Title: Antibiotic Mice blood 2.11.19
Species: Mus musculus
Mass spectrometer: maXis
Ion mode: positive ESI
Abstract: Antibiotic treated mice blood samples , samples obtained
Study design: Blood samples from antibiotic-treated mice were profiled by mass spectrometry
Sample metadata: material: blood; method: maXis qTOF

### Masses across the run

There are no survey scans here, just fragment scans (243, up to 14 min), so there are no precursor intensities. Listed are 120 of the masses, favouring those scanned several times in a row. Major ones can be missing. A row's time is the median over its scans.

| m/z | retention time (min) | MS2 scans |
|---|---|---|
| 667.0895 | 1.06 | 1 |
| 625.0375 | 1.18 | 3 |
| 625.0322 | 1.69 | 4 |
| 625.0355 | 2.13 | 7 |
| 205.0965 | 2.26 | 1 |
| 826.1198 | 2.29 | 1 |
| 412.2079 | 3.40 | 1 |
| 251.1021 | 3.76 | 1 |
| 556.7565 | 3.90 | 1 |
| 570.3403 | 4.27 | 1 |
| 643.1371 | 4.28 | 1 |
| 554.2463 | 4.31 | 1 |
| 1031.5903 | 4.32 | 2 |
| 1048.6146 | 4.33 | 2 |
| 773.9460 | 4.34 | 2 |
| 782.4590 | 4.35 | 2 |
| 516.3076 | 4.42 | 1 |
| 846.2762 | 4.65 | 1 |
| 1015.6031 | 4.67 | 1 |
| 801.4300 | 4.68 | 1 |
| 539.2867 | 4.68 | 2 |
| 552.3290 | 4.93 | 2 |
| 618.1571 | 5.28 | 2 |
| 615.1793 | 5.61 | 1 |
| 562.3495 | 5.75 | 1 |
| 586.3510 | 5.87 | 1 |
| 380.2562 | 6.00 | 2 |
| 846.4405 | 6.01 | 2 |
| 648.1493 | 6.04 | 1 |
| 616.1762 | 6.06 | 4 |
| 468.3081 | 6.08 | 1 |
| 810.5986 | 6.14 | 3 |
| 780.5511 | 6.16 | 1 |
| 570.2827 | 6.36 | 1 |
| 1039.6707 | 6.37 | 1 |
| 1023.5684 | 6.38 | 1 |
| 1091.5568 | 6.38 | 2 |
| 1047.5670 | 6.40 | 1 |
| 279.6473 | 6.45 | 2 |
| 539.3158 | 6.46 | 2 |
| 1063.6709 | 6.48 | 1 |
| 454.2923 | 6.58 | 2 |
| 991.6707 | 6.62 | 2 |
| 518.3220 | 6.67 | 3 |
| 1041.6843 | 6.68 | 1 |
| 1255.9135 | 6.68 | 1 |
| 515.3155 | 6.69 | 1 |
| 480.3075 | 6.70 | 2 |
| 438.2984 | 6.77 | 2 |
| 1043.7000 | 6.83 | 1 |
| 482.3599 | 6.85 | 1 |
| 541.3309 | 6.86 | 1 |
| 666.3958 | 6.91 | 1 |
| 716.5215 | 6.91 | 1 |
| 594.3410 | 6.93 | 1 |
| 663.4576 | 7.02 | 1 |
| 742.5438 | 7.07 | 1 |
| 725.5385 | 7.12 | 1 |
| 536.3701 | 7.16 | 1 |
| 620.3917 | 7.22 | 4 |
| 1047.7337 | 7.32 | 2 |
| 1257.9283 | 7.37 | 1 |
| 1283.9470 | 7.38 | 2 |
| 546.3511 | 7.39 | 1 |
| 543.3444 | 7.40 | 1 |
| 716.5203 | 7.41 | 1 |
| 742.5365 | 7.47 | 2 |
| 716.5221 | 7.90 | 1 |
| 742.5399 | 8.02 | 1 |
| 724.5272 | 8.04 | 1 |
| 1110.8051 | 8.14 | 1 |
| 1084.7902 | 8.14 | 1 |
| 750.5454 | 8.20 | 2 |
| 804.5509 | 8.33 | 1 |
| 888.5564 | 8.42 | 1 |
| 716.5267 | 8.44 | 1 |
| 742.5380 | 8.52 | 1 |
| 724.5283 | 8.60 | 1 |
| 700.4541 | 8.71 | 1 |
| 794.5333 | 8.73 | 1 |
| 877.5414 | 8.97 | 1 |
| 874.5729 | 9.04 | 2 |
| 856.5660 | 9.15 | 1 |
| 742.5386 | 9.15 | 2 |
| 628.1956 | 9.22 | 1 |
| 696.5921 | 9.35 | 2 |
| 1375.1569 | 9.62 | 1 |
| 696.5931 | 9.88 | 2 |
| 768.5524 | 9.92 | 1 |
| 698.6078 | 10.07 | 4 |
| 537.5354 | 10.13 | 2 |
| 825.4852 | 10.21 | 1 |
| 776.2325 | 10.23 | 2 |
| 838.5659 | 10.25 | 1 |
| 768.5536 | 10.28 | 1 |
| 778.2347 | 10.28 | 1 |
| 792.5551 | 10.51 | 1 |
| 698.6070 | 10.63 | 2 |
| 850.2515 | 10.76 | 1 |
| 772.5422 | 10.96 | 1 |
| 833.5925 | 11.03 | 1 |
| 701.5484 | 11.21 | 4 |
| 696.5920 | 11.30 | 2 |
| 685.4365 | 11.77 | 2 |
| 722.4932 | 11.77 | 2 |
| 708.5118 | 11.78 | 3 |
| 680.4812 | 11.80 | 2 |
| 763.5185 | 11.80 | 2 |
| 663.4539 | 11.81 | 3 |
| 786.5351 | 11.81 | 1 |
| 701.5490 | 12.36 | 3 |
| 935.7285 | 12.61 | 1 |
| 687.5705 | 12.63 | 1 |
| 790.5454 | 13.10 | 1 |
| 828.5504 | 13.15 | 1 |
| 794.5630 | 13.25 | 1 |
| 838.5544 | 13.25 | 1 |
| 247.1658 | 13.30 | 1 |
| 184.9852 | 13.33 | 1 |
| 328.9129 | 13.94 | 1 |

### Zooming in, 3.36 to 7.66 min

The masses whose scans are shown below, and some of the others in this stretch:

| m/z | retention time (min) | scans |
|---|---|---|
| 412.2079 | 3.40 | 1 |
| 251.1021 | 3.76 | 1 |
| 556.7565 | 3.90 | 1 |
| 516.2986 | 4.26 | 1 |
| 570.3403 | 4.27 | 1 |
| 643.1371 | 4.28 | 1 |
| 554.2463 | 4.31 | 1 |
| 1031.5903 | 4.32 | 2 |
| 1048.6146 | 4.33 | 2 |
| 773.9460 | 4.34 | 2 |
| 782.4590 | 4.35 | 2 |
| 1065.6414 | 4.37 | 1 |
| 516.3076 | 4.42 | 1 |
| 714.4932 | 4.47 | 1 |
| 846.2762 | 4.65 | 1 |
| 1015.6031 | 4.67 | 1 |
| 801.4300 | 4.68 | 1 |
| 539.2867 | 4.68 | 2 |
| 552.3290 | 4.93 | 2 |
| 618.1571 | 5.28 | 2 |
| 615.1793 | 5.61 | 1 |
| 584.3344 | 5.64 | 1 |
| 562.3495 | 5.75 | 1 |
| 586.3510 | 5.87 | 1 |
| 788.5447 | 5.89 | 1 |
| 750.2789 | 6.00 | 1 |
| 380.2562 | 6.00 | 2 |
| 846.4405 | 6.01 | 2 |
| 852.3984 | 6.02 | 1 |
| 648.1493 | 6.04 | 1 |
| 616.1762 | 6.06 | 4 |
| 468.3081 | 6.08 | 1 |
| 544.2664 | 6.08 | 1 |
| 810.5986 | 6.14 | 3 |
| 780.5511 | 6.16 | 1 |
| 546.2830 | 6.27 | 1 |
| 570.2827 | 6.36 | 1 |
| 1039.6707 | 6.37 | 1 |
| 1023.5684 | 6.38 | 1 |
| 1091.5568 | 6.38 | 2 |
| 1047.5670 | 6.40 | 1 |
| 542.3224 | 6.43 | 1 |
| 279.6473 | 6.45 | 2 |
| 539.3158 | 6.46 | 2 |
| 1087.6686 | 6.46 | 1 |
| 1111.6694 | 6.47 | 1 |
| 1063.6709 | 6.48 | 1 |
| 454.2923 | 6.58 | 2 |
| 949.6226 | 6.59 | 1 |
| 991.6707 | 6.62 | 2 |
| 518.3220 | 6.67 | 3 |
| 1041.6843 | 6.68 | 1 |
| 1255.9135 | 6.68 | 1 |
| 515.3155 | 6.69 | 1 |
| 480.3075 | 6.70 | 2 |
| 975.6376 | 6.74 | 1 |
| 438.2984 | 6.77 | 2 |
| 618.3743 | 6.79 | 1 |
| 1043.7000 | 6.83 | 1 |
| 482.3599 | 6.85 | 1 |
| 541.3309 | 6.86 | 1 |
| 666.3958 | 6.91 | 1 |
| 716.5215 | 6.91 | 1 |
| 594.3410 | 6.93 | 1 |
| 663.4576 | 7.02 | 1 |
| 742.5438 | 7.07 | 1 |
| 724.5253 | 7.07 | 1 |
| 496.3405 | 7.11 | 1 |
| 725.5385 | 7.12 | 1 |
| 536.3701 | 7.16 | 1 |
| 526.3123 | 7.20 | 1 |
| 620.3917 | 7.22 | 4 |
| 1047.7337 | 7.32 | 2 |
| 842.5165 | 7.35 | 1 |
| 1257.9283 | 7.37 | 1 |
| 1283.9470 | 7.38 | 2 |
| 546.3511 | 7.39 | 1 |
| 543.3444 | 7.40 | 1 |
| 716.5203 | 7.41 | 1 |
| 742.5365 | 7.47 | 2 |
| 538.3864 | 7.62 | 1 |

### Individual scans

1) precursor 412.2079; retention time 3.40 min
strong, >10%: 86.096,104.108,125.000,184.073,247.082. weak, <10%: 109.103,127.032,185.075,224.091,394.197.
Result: Ion C17H35NO8P+, likely [M+H]+ of C17H34NO8P; structure open. This scan alone may not settle the call.

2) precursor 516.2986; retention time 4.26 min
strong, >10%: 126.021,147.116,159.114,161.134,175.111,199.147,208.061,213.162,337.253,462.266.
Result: [M+H]+ of C26H45NO7S; probably taurohyocholic acid, CC(CCC(=O)NCCS(=O)(=O)O)C1CCC2C3C(O)C(O)C4CC(O)CCC4(C)C3CCC12C or a near isomer.
Candidates for C26H45NO7S [M+H]+, with the chance of each: taurohyocholic acid, CC(CCC(=O)NCCS(=O)(=O)O)C1CCC2C3C(O)C(O)C4CC(O)CCC4(C)C3CCC12C 44%; CC(CCC(=O)NCCS(=O)(=O)O)C1CCC2C3(O)CCC4CC(O)CCC4(C)C3CC(O)C12C 7%; CC(CCC(=O)NCCS(=O)(=O)O)C1CCC2(O)C3C(O)CC4CC(O)CCC4(C)C3CCC12C 4%; none of these 45%

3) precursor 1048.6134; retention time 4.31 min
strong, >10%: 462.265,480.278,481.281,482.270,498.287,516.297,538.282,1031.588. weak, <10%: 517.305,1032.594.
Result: Comes out with scan 2, and the two masses fit one molecule, C26H45NO7S, as [M+H]+ there and [2M+NH4]+ here. The ion is then C52H94N3O14S2+.

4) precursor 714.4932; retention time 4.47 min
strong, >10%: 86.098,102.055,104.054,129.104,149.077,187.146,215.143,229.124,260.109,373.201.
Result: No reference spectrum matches. No confident formula. By mass alone: 102.055 C4H8NO2+.

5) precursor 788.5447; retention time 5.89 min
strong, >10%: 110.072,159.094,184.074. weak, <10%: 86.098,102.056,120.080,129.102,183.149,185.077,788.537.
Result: The ion is C42H79NO10P+.

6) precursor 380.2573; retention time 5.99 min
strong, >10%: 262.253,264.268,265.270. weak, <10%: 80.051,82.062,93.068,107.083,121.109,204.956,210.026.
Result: The ion is C18H39NO5P+. This scan alone may not settle the call.

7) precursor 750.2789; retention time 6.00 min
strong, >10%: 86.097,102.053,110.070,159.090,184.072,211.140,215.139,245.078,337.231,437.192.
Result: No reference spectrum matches. No confident formula. By mass alone: 86.097 C5H12N+.

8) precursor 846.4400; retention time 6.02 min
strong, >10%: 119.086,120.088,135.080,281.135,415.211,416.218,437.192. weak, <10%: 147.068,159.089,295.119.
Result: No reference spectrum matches. No confident formula. By mass alone: 119.086 C9H11+.

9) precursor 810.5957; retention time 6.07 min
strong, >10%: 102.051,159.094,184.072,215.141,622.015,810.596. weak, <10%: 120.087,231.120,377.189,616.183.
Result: Fragments are those of a phosphatidylcholine. Mass fits PC 38:4, C46H84NO8P, as [M+H]+. Sum composition; the individual chains are not resolved.

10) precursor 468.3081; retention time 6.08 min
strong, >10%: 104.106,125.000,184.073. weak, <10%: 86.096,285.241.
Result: lysophosphatidylcholine; LPC 14:0; C22H46NO7P; [M+H]+.

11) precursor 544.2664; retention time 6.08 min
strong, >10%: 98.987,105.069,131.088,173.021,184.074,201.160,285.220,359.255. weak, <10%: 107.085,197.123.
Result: Likely the lipid LPS 20:5 (C26H42NO9P, [M+H]+).

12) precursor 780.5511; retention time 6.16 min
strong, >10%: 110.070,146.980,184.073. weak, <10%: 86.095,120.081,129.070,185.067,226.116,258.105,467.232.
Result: Ion C44H79NO8P+, likely [M+H]+ of C44H78NO8P; structure open.

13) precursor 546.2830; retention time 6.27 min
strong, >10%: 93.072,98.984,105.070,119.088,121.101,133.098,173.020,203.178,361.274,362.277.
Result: Likely the lipid LPS 20:4 (C26H44NO9P, [M+H]+).

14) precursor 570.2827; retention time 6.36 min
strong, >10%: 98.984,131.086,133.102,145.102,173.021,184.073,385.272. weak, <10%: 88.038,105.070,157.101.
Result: Likely the lipid LPS 22:6 (C28H44NO9P, [M+H]+). This scan alone may not settle the call.

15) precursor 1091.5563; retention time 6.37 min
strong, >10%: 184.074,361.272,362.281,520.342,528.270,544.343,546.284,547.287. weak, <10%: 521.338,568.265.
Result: Tentative composition C52H89N2O18P2+. This ion alone may not settle the call. Much of the strong signal is not assigned to this ion.

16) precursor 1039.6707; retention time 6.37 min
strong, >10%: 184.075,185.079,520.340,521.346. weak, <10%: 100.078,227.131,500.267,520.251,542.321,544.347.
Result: Tentative composition C52H101N2O14P2+. Much of the strong signal is not assigned to this ion.

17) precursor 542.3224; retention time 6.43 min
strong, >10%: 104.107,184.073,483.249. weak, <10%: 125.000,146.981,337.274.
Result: Likely the lipid LPC 20:5 (C28H48NO7P, [M+H]+).

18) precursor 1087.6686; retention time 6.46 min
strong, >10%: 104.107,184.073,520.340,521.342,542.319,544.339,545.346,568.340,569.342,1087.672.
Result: Tentative composition C56H101N2O14P2+. This ion alone may not settle the call. Much of the strong signal is not assigned to this ion.

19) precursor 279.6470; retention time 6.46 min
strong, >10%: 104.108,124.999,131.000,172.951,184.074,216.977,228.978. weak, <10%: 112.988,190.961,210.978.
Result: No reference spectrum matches. No confident formula.

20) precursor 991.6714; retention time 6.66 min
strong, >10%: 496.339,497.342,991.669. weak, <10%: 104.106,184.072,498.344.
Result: The ion is C48H101N2O14P2+.

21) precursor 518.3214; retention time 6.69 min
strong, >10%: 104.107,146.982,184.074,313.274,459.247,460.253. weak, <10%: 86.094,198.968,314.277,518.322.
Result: C24H50NO7P, [M+Na]+: LPC 16:0 or an isomer (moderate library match). The spectrum gives chain length, not branching or attachment site.

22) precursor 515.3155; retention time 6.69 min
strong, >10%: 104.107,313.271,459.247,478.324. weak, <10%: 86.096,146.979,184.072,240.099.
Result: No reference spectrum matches. Ranked ion formulas (unconfirmed): C26H47N2O6S+, score 0.09. By mass alone: 104.107 C5H14NO+, 86.096 C5H12N+. Possible markers: 104.107 (choline).

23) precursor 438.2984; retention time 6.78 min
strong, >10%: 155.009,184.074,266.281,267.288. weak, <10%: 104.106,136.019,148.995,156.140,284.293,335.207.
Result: Ion C21H45NO6P+, likely [M+H]+ of C21H44NO6P; structure open.

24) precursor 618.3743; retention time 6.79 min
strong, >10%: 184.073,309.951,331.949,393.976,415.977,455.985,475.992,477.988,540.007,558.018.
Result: Tentative composition C31H57NO9P+. Much of the strong signal is not assigned to this ion.

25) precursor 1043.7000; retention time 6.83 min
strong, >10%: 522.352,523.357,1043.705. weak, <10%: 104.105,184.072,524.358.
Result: The ion is C52H105N2O14P2+. Much of the strong signal is not assigned to this ion.

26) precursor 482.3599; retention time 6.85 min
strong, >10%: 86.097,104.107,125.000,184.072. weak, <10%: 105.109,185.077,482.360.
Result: Likely the lipid LPC O-16:0 (C24H52NO6P, [M+H]+).

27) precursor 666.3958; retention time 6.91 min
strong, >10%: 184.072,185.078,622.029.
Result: Tentatively the lipid PC 24:2;O3 (C32H60NO11P, [M+H]+). This scan alone may not settle the call.

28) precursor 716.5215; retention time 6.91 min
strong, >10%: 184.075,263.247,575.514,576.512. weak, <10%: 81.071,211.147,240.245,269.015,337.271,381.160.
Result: Ion C39H75NO8P+, likely [M+H]+ of C39H74NO8P; structure open.

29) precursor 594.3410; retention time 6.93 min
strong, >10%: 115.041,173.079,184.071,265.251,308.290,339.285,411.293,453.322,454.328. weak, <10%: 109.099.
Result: Tentative composition C28H53NO10P+.

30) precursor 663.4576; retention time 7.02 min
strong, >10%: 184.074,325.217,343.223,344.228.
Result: Tentative composition C40H64NaO6+. This scan alone may not settle the call.

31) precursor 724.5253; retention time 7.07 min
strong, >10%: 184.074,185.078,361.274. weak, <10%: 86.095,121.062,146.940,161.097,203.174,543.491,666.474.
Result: Tentative composition C41H75NO7P+.

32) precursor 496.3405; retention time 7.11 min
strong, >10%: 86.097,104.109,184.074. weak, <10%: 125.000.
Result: The ion is C24H51NO7P+.

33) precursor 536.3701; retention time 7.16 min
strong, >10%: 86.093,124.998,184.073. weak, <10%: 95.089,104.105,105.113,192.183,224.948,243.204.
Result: lysophosphatidylcholine; LPC 19:1; C27H54NO7P; [M+H]+.

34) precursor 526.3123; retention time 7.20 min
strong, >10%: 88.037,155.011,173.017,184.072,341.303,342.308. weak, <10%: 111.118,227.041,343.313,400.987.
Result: Tentatively the lipid LPS 18:0 (C24H48NO9P, [M+H]+).

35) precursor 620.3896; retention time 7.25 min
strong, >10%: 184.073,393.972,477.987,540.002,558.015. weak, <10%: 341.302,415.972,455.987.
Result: Tentative composition C31H59NO9P+.

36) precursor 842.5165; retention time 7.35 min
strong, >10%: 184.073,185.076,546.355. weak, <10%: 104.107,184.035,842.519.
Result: Tentative composition C44H77NO12P+.
Candidates for C44H76NO12P [M+H]+, with the chance of each: CCCCCC(O)C=CC1C(O)CC(O)C1CC=CCC(=O)OCC(COP(=O)([O-])OCC[N+](C)(C)C)OC(=O)CCCCCCCCc1oc(CCC)c(C)c1C 13%; CCCCCC(O)C=CC1C(O)CC(O)C1CC=CCC(=O)OC(COC(=O)CCCCCCCCc1oc(CCC)c(C)c1C)COP(=O)([O-])OCC[N+](C)(C)C 11%; none of these 76%

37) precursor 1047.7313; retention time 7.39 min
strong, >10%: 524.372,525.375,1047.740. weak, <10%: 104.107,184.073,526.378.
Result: The ion is C52H109N2O14P2+. Much of the strong signal is not assigned to this ion.

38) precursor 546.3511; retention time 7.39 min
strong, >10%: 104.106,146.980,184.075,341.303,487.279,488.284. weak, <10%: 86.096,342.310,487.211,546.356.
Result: [M+Na]+ of C26H54NO7P. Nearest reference: LPC 18:0; the fit is partial.

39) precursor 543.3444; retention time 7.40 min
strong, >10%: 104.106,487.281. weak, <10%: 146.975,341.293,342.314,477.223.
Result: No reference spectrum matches. Ranked ion formulas (unconfirmed): C28H51N2O6S+, score 0.10. Mass differences fit C4H8 to 487.281. By mass alone: 104.106 C5H14NO+. Possible markers: 104.106 (choline).

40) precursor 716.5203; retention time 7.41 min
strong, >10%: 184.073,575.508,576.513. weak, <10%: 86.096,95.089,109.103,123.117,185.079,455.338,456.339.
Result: The ion is C39H75NO8P+. Class: Glycerophospholipids.

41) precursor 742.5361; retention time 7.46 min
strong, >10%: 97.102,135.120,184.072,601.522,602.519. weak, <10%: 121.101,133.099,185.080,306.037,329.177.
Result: The ion is C41H77NO8P+.

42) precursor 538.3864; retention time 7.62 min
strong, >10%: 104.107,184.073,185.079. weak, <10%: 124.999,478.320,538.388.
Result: Fragments are those of a lysophosphatidylcholine. Mass fits LPC 19:0, C27H56NO7P, as [M+H]+.

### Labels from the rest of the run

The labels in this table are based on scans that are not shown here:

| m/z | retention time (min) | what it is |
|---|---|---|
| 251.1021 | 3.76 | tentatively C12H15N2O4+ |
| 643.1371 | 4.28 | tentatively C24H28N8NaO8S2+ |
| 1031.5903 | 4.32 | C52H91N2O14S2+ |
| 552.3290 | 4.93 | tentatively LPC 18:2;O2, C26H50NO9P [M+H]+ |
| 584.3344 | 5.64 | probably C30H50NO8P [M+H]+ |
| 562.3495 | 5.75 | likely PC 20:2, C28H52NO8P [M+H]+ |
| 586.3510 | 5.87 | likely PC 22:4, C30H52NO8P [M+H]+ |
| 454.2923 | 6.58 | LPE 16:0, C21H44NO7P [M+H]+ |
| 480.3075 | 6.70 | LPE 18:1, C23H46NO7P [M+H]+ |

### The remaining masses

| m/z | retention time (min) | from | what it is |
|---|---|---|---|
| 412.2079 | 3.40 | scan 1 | probably C17H34NO8P [M+H]+ |
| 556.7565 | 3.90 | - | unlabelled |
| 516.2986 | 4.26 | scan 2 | likely taurohyocholic acid or an isomer, C26H45NO7S [M+H]+ |
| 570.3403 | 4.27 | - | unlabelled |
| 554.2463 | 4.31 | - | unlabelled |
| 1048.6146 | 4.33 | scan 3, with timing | probably [2M+NH4]+ of the molecule that gives 516.2986 (likely taurohyocholic acid or an isomer) |
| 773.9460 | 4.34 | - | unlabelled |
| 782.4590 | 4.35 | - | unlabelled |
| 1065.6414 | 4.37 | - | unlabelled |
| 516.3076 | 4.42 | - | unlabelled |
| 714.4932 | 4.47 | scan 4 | unlabelled |
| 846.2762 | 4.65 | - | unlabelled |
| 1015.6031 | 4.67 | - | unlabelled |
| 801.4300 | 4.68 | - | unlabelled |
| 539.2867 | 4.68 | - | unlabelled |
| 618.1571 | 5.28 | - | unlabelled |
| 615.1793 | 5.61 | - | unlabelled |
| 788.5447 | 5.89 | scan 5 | C42H79NO10P+ |
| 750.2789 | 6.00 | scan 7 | unlabelled |
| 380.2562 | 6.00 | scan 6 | probably C18H39NO5P+ |
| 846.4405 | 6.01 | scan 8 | unlabelled |
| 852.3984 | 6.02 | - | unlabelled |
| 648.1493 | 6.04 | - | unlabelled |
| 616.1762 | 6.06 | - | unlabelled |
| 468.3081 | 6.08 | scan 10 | LPC 14:0, C22H46NO7P [M+H]+ |
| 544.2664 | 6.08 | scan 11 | likely LPS 20:5, C26H42NO9P [M+H]+ |
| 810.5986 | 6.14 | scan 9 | PC 38:4, C46H84NO8P [M+H]+ |
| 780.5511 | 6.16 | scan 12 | probably C44H78NO8P [M+H]+ |
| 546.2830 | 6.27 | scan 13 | likely LPS 20:4, C26H44NO9P [M+H]+ |
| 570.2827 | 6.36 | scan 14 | likely LPS 22:6, C28H44NO9P [M+H]+ |
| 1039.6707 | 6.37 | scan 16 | tentatively C52H101N2O14P2+ (the spectrum may be mixed) |
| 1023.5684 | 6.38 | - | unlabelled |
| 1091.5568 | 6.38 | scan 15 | tentatively C52H89N2O18P2+ (the spectrum may be mixed) |
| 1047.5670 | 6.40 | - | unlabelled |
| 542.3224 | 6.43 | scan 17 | likely LPC 20:5, C28H48NO7P [M+H]+ |
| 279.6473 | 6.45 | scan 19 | unlabelled |
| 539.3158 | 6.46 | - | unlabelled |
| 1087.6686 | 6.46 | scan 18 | tentatively C56H101N2O14P2+ (the spectrum may be mixed) |
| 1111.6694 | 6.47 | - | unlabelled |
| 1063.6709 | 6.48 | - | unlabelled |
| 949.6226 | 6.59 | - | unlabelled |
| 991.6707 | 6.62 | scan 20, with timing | probably [2M+H]+ of the molecule that gives 518.3220 (tentatively LPC 16:0 or an isomer) |
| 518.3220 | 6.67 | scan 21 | tentatively LPC 16:0 or an isomer, C24H50NO7P [M+Na]+ |
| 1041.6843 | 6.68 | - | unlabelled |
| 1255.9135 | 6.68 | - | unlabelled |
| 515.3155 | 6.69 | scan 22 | unlabelled |
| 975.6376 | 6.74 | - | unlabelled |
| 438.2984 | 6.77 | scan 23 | probably C21H44NO6P [M+H]+ |
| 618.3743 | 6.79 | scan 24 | tentatively C31H57NO9P+ (the spectrum may be mixed) |
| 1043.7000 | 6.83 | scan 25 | probably C52H105N2O14P2+ (the spectrum may be mixed) |
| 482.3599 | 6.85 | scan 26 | likely LPC O-16:0, C24H52NO6P [M+H]+ |
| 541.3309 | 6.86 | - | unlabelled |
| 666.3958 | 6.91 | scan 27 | tentatively PC 24:2;O3, C32H60NO11P [M+H]+ |
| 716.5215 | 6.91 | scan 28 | probably C39H74NO8P [M+H]+ |
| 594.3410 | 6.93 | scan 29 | tentatively C28H53NO10P+ |
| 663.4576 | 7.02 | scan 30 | tentatively C40H64NaO6+ |
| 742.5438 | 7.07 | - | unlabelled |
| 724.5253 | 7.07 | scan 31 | tentatively C41H75NO7P+ |
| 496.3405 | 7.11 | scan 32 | C24H51NO7P+ |
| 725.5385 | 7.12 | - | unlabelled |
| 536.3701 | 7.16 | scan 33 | LPC 19:1, C27H54NO7P [M+H]+ |
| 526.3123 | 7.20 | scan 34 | tentatively LPS 18:0, C24H48NO9P [M+H]+ |
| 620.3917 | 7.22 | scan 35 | tentatively C31H59NO9P+ |
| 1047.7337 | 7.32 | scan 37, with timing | probably [2M+H]+ of the molecule that gives 546.3511 (tentatively LPC 18:0 or an isomer) |
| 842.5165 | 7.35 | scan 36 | tentatively C44H77NO12P+ |
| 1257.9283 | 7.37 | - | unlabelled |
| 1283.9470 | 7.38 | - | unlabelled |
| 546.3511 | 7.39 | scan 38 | tentatively LPC 18:0 or an isomer, C26H54NO7P [M+Na]+ |
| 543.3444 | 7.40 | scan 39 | unlabelled |
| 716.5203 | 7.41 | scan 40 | C39H75NO8P+ |
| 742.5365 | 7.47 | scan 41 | C41H77NO8P+ |
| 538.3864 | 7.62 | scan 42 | LPC 19:0, C27H56NO7P [M+H]+ |

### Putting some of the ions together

- At 4.26 min, 2 masses probably come from one molecule, likely taurohyocholic acid or an isomer (C26H45NO7S): 516.2986 [M+H]+ and 1048.6146 [2M+NH4]+.
- At 6.67 min, 2 masses probably come from one molecule, tentatively LPC 16:0 or an isomer (C24H50NO7P): 518.3220 [M+Na]+ and 991.6707 [2M+H]+.
- At 7.39 min, 2 masses probably come from one molecule, tentatively LPC 18:0 or an isomer (C26H54NO7P): 546.3511 [M+Na]+ and 1047.7337 [2M+H]+.